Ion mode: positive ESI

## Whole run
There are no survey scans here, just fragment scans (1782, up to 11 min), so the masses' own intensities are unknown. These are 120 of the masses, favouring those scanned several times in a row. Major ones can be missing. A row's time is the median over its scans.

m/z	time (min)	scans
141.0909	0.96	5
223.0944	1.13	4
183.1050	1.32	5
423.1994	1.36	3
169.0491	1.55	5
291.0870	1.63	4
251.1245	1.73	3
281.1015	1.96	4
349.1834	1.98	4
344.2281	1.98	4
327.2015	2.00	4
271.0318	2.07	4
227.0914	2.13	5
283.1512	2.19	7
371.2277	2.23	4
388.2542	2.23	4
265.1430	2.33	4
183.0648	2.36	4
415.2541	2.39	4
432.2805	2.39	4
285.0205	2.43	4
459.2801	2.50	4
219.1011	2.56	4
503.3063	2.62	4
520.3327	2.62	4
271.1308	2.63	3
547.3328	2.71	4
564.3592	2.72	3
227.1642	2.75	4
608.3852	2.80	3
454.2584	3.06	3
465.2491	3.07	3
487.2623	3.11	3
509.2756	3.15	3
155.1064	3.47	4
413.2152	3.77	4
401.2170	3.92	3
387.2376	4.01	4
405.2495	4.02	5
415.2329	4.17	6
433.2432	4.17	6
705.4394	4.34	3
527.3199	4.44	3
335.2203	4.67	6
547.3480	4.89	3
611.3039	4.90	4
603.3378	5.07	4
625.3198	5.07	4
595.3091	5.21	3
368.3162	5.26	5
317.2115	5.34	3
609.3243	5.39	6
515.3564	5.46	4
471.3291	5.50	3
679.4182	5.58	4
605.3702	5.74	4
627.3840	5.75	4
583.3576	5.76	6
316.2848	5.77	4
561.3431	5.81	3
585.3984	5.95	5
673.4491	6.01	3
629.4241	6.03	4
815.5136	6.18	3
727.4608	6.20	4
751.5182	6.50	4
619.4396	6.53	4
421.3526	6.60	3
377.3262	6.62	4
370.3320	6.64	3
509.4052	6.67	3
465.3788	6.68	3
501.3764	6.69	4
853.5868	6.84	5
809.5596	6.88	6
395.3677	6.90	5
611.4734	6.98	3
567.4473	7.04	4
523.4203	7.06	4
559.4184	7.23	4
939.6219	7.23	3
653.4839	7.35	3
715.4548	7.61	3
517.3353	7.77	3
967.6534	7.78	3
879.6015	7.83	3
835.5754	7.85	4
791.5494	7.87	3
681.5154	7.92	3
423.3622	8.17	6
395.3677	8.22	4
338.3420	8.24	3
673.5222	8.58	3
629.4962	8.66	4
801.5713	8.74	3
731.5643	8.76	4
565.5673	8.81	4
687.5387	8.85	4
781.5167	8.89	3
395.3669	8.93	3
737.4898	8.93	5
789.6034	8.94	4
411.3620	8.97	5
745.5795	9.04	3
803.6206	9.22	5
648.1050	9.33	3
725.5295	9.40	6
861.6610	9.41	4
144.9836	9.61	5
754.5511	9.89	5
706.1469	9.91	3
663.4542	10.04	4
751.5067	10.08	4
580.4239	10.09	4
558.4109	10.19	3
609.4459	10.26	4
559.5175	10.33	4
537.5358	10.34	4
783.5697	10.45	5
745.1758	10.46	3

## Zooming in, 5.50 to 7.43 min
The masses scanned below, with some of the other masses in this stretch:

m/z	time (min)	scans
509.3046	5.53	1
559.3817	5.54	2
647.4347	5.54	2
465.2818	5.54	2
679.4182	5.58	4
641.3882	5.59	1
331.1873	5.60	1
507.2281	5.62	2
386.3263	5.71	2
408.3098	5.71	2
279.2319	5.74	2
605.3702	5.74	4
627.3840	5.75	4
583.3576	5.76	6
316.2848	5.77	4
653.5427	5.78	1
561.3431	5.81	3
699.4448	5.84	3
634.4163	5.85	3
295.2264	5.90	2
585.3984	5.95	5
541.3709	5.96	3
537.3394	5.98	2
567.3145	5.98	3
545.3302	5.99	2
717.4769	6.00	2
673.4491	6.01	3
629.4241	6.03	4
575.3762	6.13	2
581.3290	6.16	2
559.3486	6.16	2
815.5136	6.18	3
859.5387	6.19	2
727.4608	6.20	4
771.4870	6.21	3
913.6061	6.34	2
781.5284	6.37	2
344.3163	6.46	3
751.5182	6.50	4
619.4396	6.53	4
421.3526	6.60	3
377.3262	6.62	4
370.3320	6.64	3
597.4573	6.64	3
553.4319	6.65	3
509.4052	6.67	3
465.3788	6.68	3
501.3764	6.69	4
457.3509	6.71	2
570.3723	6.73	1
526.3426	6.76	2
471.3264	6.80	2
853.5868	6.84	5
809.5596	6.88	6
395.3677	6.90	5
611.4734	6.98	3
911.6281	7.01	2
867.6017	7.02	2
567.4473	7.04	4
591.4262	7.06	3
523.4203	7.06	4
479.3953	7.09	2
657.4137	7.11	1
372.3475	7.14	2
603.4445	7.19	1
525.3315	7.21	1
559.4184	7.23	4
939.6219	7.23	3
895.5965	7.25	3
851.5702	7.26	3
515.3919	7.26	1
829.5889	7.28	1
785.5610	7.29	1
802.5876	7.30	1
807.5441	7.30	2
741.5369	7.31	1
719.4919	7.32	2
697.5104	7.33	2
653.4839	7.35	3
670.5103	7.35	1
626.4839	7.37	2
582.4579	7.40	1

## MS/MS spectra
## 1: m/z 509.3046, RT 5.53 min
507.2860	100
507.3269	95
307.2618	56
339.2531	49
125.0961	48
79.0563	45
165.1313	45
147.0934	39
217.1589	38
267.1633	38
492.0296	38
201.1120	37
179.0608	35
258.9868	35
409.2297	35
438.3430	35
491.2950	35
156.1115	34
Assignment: Best ion formula, uncertain: C27H45N2O5S+.

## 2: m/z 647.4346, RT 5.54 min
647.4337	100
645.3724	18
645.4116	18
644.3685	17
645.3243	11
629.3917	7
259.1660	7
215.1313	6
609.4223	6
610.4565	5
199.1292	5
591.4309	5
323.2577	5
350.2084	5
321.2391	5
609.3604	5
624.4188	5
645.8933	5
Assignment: No formula scored well. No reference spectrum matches.

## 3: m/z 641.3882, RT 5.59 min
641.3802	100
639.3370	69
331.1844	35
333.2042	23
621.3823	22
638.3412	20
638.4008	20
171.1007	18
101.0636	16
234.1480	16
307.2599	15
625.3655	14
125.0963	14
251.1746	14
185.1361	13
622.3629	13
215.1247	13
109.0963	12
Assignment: Neutral losses: HF to 621.3823. Small ions: 125.0963 C8H13O+. No formula scored well. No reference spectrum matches.

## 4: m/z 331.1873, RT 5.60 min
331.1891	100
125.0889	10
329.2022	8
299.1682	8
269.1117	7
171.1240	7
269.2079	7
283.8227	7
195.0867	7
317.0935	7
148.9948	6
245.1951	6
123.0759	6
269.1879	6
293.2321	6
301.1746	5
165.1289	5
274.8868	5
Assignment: The ion is C18H28NaO4+. A better scan would help confirm this.

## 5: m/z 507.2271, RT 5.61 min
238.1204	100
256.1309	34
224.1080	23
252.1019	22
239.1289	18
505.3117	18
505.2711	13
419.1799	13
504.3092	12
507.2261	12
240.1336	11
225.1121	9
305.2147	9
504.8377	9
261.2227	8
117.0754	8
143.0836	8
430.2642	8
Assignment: [M+H]+ of C32H30N2O4, probably Asperphenamate, O=C(NC(COC(=O)C(Cc1ccccc1)NC(=O)c1ccccc1)Cc1ccccc1)c1ccccc1.

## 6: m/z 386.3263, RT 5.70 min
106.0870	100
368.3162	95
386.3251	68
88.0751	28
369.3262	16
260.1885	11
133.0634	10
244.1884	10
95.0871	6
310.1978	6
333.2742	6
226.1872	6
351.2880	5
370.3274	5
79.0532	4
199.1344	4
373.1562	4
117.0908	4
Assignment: The ion is C22H44NO4+. A better scan would help confirm this.
Assigned peaks: 386.3251 C22H44NO4+ precursor; 368.3162 C22H42NO3+ loss of H2O; 351.2880 C22H39O3+ loss of H2O + NH3; 117.0908 C6H13O2+; 106.0870 C4H12NO2+; 88.0751 C4H10NO+; 79.0532 C6H7+

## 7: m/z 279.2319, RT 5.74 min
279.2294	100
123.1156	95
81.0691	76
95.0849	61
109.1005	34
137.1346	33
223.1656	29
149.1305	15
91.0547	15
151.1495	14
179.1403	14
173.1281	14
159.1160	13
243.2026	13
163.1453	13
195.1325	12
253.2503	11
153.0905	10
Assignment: Small ions: 109.1005 C8H13+, 95.0849 C7H11+, 91.0547 C7H7+, 81.0691 C6H9+. No formula scored well. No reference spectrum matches.

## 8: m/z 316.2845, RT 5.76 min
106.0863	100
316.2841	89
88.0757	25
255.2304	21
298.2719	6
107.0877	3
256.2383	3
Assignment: Likely N,N-bis(2-hydroxyethyl)tetradecanamide, CCCCCCCCCCCCCC(=O)N(CCO)CCO or a close isomer (C18H37NO3, [M+H]+). Likely class: Fatty Acyls.
Assigned peaks: 316.2841 C18H38NO3+ precursor; 255.2304 C16H31O2+ loss of C2H7NO; 106.0863 C4H12NO2+; 88.0757 C4H10NO+

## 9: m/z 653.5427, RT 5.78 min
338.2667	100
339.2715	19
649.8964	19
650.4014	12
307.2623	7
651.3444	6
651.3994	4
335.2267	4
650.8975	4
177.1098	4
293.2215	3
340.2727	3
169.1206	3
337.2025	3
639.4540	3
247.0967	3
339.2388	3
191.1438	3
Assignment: Elutes with scan 8, and together they fit one molecule, C18H37NO3, as [M+H]+ there and [2M+Na]+ here. [2M+Na]+ of C18H37NO3; a weak lead is N,N-bis(2-hydroxyethyl)tetradecanamide, CCCCCCCCCCCCCC(=O)N(CCO)CCO or something close to it. Likely class: Fatty Acyls. Another ion of the same compound would help confirm this.
Assigned peaks: 338.2667 C18H37NNaO3+; 307.2623 C20H35O2+

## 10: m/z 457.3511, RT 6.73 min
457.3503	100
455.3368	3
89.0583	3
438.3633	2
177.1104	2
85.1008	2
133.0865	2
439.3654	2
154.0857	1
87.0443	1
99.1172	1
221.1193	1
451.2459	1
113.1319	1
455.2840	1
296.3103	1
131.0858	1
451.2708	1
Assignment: Small ions: 133.0865 C6H13O3+, 131.0858 C10H11+, 113.1319 C8H17+, 99.1172 C7H15+, 87.0443 C4H7O2+, 85.1008 C6H13+. No formula scored well. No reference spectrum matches.

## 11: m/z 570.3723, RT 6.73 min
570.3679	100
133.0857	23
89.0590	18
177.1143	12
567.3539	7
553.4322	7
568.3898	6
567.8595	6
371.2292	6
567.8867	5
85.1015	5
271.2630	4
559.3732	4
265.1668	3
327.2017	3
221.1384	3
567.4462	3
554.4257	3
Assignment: Small ions: 133.0857 C6H13O3+, 89.0590 C4H9O2+, 85.1015 C6H13+. No formula scored well. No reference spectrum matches.

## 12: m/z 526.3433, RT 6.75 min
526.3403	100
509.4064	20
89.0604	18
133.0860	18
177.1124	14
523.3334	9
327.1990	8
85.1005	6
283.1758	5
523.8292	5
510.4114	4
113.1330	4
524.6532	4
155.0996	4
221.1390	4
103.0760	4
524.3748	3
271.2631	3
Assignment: Small ions: 133.0860 C6H13O3+, 113.1330 C8H17+, 103.0760 C5H11O2+, 89.0604 C4H9O2+, 85.1005 C6H13+. No formula scored well. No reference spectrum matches.

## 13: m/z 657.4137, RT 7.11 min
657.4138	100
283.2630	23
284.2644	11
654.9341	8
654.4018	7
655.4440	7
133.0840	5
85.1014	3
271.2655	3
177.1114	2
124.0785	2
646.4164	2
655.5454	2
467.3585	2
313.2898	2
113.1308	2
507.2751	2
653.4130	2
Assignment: Small ions: 85.1014 C6H13+. No formula scored well. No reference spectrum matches.

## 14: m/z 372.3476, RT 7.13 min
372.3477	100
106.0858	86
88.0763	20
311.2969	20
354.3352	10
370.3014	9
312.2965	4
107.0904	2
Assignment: Likely N,N-bis(2-hydroxyethyl)octadecanamide, CCCCCCCCCCCCCCCCCC(=O)N(CCO)CCO or a close isomer (C22H45NO3, [M+H]+). Likely class: Fatty Acyls.
Assigned peaks: 372.3477 C22H46NO3+ precursor; 354.3352 C22H44NO2+ loss of H2O; 106.0858 C4H12NO2+; 88.0763 C4H10NO+

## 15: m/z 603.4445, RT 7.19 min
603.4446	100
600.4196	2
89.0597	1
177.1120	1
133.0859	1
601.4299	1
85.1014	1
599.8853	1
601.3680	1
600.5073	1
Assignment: Best ion formula, uncertain: C31H64NaO9+. Another ion of the same compound would help confirm this.

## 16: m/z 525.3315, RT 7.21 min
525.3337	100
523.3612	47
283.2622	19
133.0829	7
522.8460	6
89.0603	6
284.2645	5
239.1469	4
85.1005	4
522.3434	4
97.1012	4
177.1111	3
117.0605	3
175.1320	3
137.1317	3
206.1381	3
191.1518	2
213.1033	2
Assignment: Small ions: 137.1317 C10H17+, 97.1012 C7H13+, 89.0603 C4H9O2+, 85.1005 C6H13+. No formula scored well. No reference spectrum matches.

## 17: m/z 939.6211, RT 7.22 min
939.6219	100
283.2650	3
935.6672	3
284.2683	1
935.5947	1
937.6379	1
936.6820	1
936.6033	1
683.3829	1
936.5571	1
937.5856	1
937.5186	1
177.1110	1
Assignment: Best ion formula, uncertain: C46H92NaO17+. A better scan would help confirm this.

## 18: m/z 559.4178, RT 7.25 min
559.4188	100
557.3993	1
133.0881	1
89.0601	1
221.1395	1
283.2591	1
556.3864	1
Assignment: Best ion formula, uncertain: C29H60NaO8+. A better scan would help confirm this.

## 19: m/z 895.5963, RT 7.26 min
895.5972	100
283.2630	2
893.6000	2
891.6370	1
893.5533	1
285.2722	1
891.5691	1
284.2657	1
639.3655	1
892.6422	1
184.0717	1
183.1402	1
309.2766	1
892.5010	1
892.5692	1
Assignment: Best ion formula, uncertain: C44H88NaO16+. Another ion of the same compound would help confirm this.

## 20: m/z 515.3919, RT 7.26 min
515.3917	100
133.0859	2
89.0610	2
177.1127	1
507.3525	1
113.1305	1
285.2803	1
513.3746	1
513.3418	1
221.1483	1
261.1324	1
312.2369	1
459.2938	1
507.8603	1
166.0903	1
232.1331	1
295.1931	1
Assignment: Best ion formula, uncertain: C27H56NaO7+. A better scan would help confirm this.

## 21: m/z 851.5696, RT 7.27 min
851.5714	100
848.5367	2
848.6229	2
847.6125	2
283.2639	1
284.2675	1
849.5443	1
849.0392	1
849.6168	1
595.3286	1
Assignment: Best ion formula, uncertain: C42H84NaO15+. Another ion of the same compound would help confirm this.

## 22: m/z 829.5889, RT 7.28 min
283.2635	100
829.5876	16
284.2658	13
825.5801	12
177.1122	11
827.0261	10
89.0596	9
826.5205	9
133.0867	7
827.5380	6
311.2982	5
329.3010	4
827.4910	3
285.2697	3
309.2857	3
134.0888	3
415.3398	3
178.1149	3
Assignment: Best ion formula, uncertain: C42H85O15+. Another ion of the same compound would help confirm this.
Assigned peaks: 829.5876 C42H85O15+ precursor; 283.2635 C18H35O2+; 177.1122 C8H17O4+; 133.0867 C6H13O3+; 89.0596 C4H9O2+

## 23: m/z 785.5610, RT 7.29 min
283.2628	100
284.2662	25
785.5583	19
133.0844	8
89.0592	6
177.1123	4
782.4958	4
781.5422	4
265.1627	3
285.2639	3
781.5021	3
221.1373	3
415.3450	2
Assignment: [M+H]+ of C40H80O14; a weak lead is CCCCCCCCCCCCCCCC(=O)OCCOCCOCCOCCOCCOCCOCCOCCOCCOCCOCCOCCO or something close to it.
Assigned peaks: 785.5583 C40H81O14+ precursor; 283.2628 C18H35O2+; 177.1123 C8H17O4+; 89.0592 C4H9O2+

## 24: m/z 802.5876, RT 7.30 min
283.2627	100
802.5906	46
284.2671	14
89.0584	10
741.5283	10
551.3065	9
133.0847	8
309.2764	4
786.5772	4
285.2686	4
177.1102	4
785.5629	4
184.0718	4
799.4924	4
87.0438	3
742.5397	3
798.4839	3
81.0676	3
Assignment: Elutes with scan 23, and together they fit one molecule, C40H80O14, as [M+H]+ there and [M+NH4]+ here. That would make the ion C40H84NO14+.
Assigned peaks: 802.5906 C40H84NO14+ precursor; 283.2627 C18H35O2+

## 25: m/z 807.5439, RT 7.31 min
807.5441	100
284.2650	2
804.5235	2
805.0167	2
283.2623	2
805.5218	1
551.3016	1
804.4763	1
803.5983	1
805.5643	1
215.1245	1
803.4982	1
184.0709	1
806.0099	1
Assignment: Comes out with scan 23, and together they fit one molecule, C40H80O14, as [M+H]+ there and [M+Na]+ here. That would make the ion C40H80NaO14+.

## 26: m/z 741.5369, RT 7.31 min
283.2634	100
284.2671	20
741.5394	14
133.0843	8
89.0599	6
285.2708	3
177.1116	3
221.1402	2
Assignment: [M+H]+ of C38H76O13; a weak lead is CCCCCCCCCCCCCCCC(=O)OCCOCCOCCOCCOCCOCCOCCOCCOCCOCCOCCO or something close to it. A better scan would help confirm this.
Assigned peaks: 741.5394 C38H77O13+ precursor; 283.2634 C18H35O2+; 89.0599 C4H9O2+

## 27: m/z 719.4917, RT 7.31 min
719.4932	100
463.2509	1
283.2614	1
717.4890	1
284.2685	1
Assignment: [M+Na]+ of C36H72O12; a weak lead is CCCCCCCCCCCCCCCC(=O)OCCOCCOCCOCCOCCOCCOCCOCCOCCOCCO or something close to it.

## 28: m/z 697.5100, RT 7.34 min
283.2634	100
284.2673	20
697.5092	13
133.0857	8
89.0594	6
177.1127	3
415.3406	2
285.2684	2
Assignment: Comes out with scan 27, and the two masses fit one molecule, C36H72O12, as [M+Na]+ there and [M+H]+ here. [M+H]+ of C36H72O12; a weak lead is CCCCCCCCCCCCCCCC(=O)OCCOCCOCCOCCOCCOCCOCCOCCOCCOCCO or something close to it. Likely class: Fatty Acyls.
Assigned peaks: 697.5092 C36H73O12+ precursor; 283.2634 C18H35O2+; 133.0857 C6H13O3+; 89.0594 C4H9O2+

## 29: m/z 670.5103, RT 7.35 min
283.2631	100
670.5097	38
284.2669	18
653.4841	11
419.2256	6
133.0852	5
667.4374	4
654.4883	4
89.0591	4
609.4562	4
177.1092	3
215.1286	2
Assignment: [M+NH4]+ of C34H68O11; a weak lead is CCCCCCCCCCCCCCCC(=O)OCCOCCOCCOCCOCCOCCOCCOCCOCCO or something close to it. Likely class: Fatty Acyls.
Assigned peaks: 670.5097 C34H72NO11+ precursor; 653.4841 C34H69O11+ loss of NH3; 283.2631 C18H35O2+; 133.0852 C6H13O3+; 89.0591 C4H9O2+

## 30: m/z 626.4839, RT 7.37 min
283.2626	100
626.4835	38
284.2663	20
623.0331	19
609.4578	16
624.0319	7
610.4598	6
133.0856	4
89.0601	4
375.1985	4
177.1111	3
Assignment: Likely CCCCCCCCCCCCCCCC(=O)OCCOCCOCCOCCOCCOCCOCCOCCO or a close isomer (C32H64O10, [M+NH4]+). Likely class: Fatty Acyls.
Assigned peaks: 626.4835 C32H68NO10+ precursor; 609.4578 C32H65O10+ loss of NH3; 283.2626 C18H35O2+; 133.0856 C6H13O3+

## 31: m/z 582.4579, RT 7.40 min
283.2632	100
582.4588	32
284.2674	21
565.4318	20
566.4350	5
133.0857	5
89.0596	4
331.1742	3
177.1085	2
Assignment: Likely CCCCCCCCCCCCCCCC(=O)OCCOCCOCCOCCOCCOCCOCCO or a close isomer (C30H60O9, [M+NH4]+). Likely class: Fatty Acyls.
Assigned peaks: 582.4588 C30H64NO9+ precursor; 565.4318 C30H61O9+ loss of NH3; 283.2632 C18H35O2+; 133.0857 C6H13O3+

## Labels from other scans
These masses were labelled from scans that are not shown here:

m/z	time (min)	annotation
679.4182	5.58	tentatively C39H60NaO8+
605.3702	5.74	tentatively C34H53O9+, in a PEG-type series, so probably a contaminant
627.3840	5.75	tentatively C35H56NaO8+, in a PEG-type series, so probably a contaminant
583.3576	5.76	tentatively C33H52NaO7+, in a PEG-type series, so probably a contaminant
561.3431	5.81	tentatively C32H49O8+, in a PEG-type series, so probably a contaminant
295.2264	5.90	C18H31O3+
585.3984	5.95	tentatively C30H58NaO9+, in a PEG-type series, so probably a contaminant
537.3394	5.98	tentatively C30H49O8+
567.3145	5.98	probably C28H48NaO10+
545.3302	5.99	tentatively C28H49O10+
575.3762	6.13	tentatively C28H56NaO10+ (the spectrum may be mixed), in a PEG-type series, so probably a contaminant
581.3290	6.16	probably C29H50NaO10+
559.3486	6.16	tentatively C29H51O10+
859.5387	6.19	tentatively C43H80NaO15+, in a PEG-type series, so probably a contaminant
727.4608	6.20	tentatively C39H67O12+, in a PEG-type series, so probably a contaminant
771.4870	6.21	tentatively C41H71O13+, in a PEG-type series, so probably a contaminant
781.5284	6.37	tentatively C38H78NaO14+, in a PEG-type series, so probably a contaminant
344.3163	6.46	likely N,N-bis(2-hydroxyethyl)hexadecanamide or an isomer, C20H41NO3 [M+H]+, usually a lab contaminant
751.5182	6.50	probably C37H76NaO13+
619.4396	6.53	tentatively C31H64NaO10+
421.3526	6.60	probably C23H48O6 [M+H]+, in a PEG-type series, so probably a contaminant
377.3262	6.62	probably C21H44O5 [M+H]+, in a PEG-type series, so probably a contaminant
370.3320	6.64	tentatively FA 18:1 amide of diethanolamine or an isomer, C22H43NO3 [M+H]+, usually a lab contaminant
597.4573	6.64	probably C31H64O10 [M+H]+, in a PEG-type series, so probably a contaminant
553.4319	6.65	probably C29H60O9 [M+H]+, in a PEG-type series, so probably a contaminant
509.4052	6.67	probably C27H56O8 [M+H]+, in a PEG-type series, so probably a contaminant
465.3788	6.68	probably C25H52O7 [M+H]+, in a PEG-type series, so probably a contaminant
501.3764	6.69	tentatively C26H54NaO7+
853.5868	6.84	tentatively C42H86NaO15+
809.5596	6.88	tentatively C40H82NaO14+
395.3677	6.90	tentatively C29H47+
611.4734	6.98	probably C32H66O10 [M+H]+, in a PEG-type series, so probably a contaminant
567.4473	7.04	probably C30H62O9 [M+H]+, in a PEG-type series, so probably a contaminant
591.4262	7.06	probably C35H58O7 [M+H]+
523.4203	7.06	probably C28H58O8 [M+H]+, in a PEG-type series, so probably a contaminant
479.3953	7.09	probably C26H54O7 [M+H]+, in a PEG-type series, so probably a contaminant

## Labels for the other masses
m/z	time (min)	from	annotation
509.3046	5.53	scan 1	tentatively C27H45N2O5S+
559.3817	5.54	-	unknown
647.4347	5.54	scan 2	unknown
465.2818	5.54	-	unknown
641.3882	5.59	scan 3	unknown
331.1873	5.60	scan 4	probably C18H28NaO4+
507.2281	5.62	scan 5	likely Asperphenamate, C32H30N2O4 [M+H]+
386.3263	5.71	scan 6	probably C22H44NO4+
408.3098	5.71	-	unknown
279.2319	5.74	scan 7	unknown
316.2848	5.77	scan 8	likely N,N-bis(2-hydroxyethyl)tetradecanamide or an isomer, C18H37NO3 [M+H]+, usually a lab contaminant
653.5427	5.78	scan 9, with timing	probably [2M+Na]+ of the molecule that gives 316.2848 (likely N,N-bis(2-hydroxyethyl)tetradecanamide or an isomer), usually a lab contaminant
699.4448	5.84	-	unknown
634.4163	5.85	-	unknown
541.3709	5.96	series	likely an ethoxylated polymer, one of a series 44.026 Da apart in neutral mass
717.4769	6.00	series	likely an ethoxylated polymer, one of a series 44.026 Da apart in neutral mass
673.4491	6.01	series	likely an ethoxylated polymer, one of a series 44.026 Da apart in neutral mass
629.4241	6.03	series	likely an ethoxylated polymer, one of a series 44.026 Da apart in neutral mass
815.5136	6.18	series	likely an ethoxylated polymer, one of a series 44.026 Da apart in neutral mass
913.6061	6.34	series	likely an ethoxylated polymer, one of a series 44.026 Da apart in neutral mass
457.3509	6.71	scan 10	unknown
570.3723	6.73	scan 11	unknown
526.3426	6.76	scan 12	unknown
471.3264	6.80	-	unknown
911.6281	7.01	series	likely an ethoxylated polymer, one of a series 44.026 Da apart in neutral mass
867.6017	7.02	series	likely an ethoxylated polymer, one of a series 44.026 Da apart in neutral mass
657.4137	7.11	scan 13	unknown
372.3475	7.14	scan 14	likely N,N-bis(2-hydroxyethyl)octadecanamide or an isomer, C22H45NO3 [M+H]+, usually a lab contaminant
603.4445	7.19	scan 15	tentatively C31H64NaO9+, in a PEG-type series, so probably a contaminant
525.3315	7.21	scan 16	unknown
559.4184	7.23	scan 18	tentatively C29H60NaO8+, in a PEG-type series, so probably a contaminant
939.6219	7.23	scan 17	tentatively C46H92NaO17+
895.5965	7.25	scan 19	tentatively C44H88NaO16+
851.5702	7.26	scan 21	tentatively C42H84NaO15+
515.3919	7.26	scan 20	tentatively C27H56NaO7+, in a PEG-type series, so probably a contaminant
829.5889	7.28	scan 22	tentatively C42H85O15+
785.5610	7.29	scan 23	tentatively CCCCCCCCCCCCCCCC(=O)OCCOCCOCCOCCOCCOCCOCCOCCOCCOCCOCCOCCO or an isomer, C40H80O14 [M+H]+, usually a lab contaminant
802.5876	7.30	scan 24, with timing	probably [M+NH4]+ of the molecule that gives 785.5610 (C40H80O14), usually a lab contaminant
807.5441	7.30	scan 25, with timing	probably [M+Na]+ of the molecule that gives 785.5610 (C40H80O14), usually a lab contaminant
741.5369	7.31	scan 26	tentatively CCCCCCCCCCCCCCCC(=O)OCCOCCOCCOCCOCCOCCOCCOCCOCCOCCOCCO or an isomer, C38H76O13 [M+H]+, usually a lab contaminant
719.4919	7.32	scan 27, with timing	probably [M+Na]+ of the molecule that gives 697.5104 (C36H72O12), usually a lab contaminant
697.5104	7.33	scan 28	tentatively CCCCCCCCCCCCCCCC(=O)OCCOCCOCCOCCOCCOCCOCCOCCOCCOCCO or an isomer, C36H72O12 [M+H]+, usually a lab contaminant
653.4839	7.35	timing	probably [M+H]+ of the molecule that gives 670.5103 (C34H68O11), usually a lab contaminant
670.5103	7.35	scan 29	tentatively CCCCCCCCCCCCCCCC(=O)OCCOCCOCCOCCOCCOCCOCCOCCOCCO or an isomer, C34H68O11 [M+NH4]+, usually a lab contaminant
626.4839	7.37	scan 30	likely CCCCCCCCCCCCCCCC(=O)OCCOCCOCCOCCOCCOCCOCCOCCO or an isomer, C32H64O10 [M+NH4]+, usually a lab contaminant
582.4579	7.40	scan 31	likely CCCCCCCCCCCCCCCC(=O)OCCOCCOCCOCCOCCOCCOCCO or an isomer, C30H60O9 [M+NH4]+, usually a lab contaminant

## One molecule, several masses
- At 5.77 min, 2 masses probably come from one molecule, likely N,N-bis(2-hydroxyethyl)tetradecanamide or an isomer (C18H37NO3), usually a lab contaminant: 316.2848 [M+H]+ and 653.5427 [2M+Na]+.
- At 7.29 min, 3 masses probably come from one molecule, tentatively CCCCCCCCCCCCCCCC(=O)OCCOCCOCCOCCOCCOCCOCCOCCOCCOCCOCCOCCO or an isomer (C40H80O14), usually a lab contaminant: 785.5610 [M+H]+, 807.5441 [M+Na]+ and 802.5876 [M+NH4]+.
- At 7.33 min, 2 masses probably come from one molecule, tentatively CCCCCCCCCCCCCCCC(=O)OCCOCCOCCOCCOCCOCCOCCOCCOCCOCCO or an isomer (C36H72O12), usually a lab contaminant: 697.5104 [M+H]+ and 719.4919 [M+Na]+.
- At 7.35 min, 2 masses probably come from one molecule, tentatively CCCCCCCCCCCCCCCC(=O)OCCOCCOCCOCCOCCOCCOCCOCCOCCO or an isomer (C34H68O11), usually a lab contaminant: 670.5103 [M+NH4]+ and 653.4839 [M+H]+.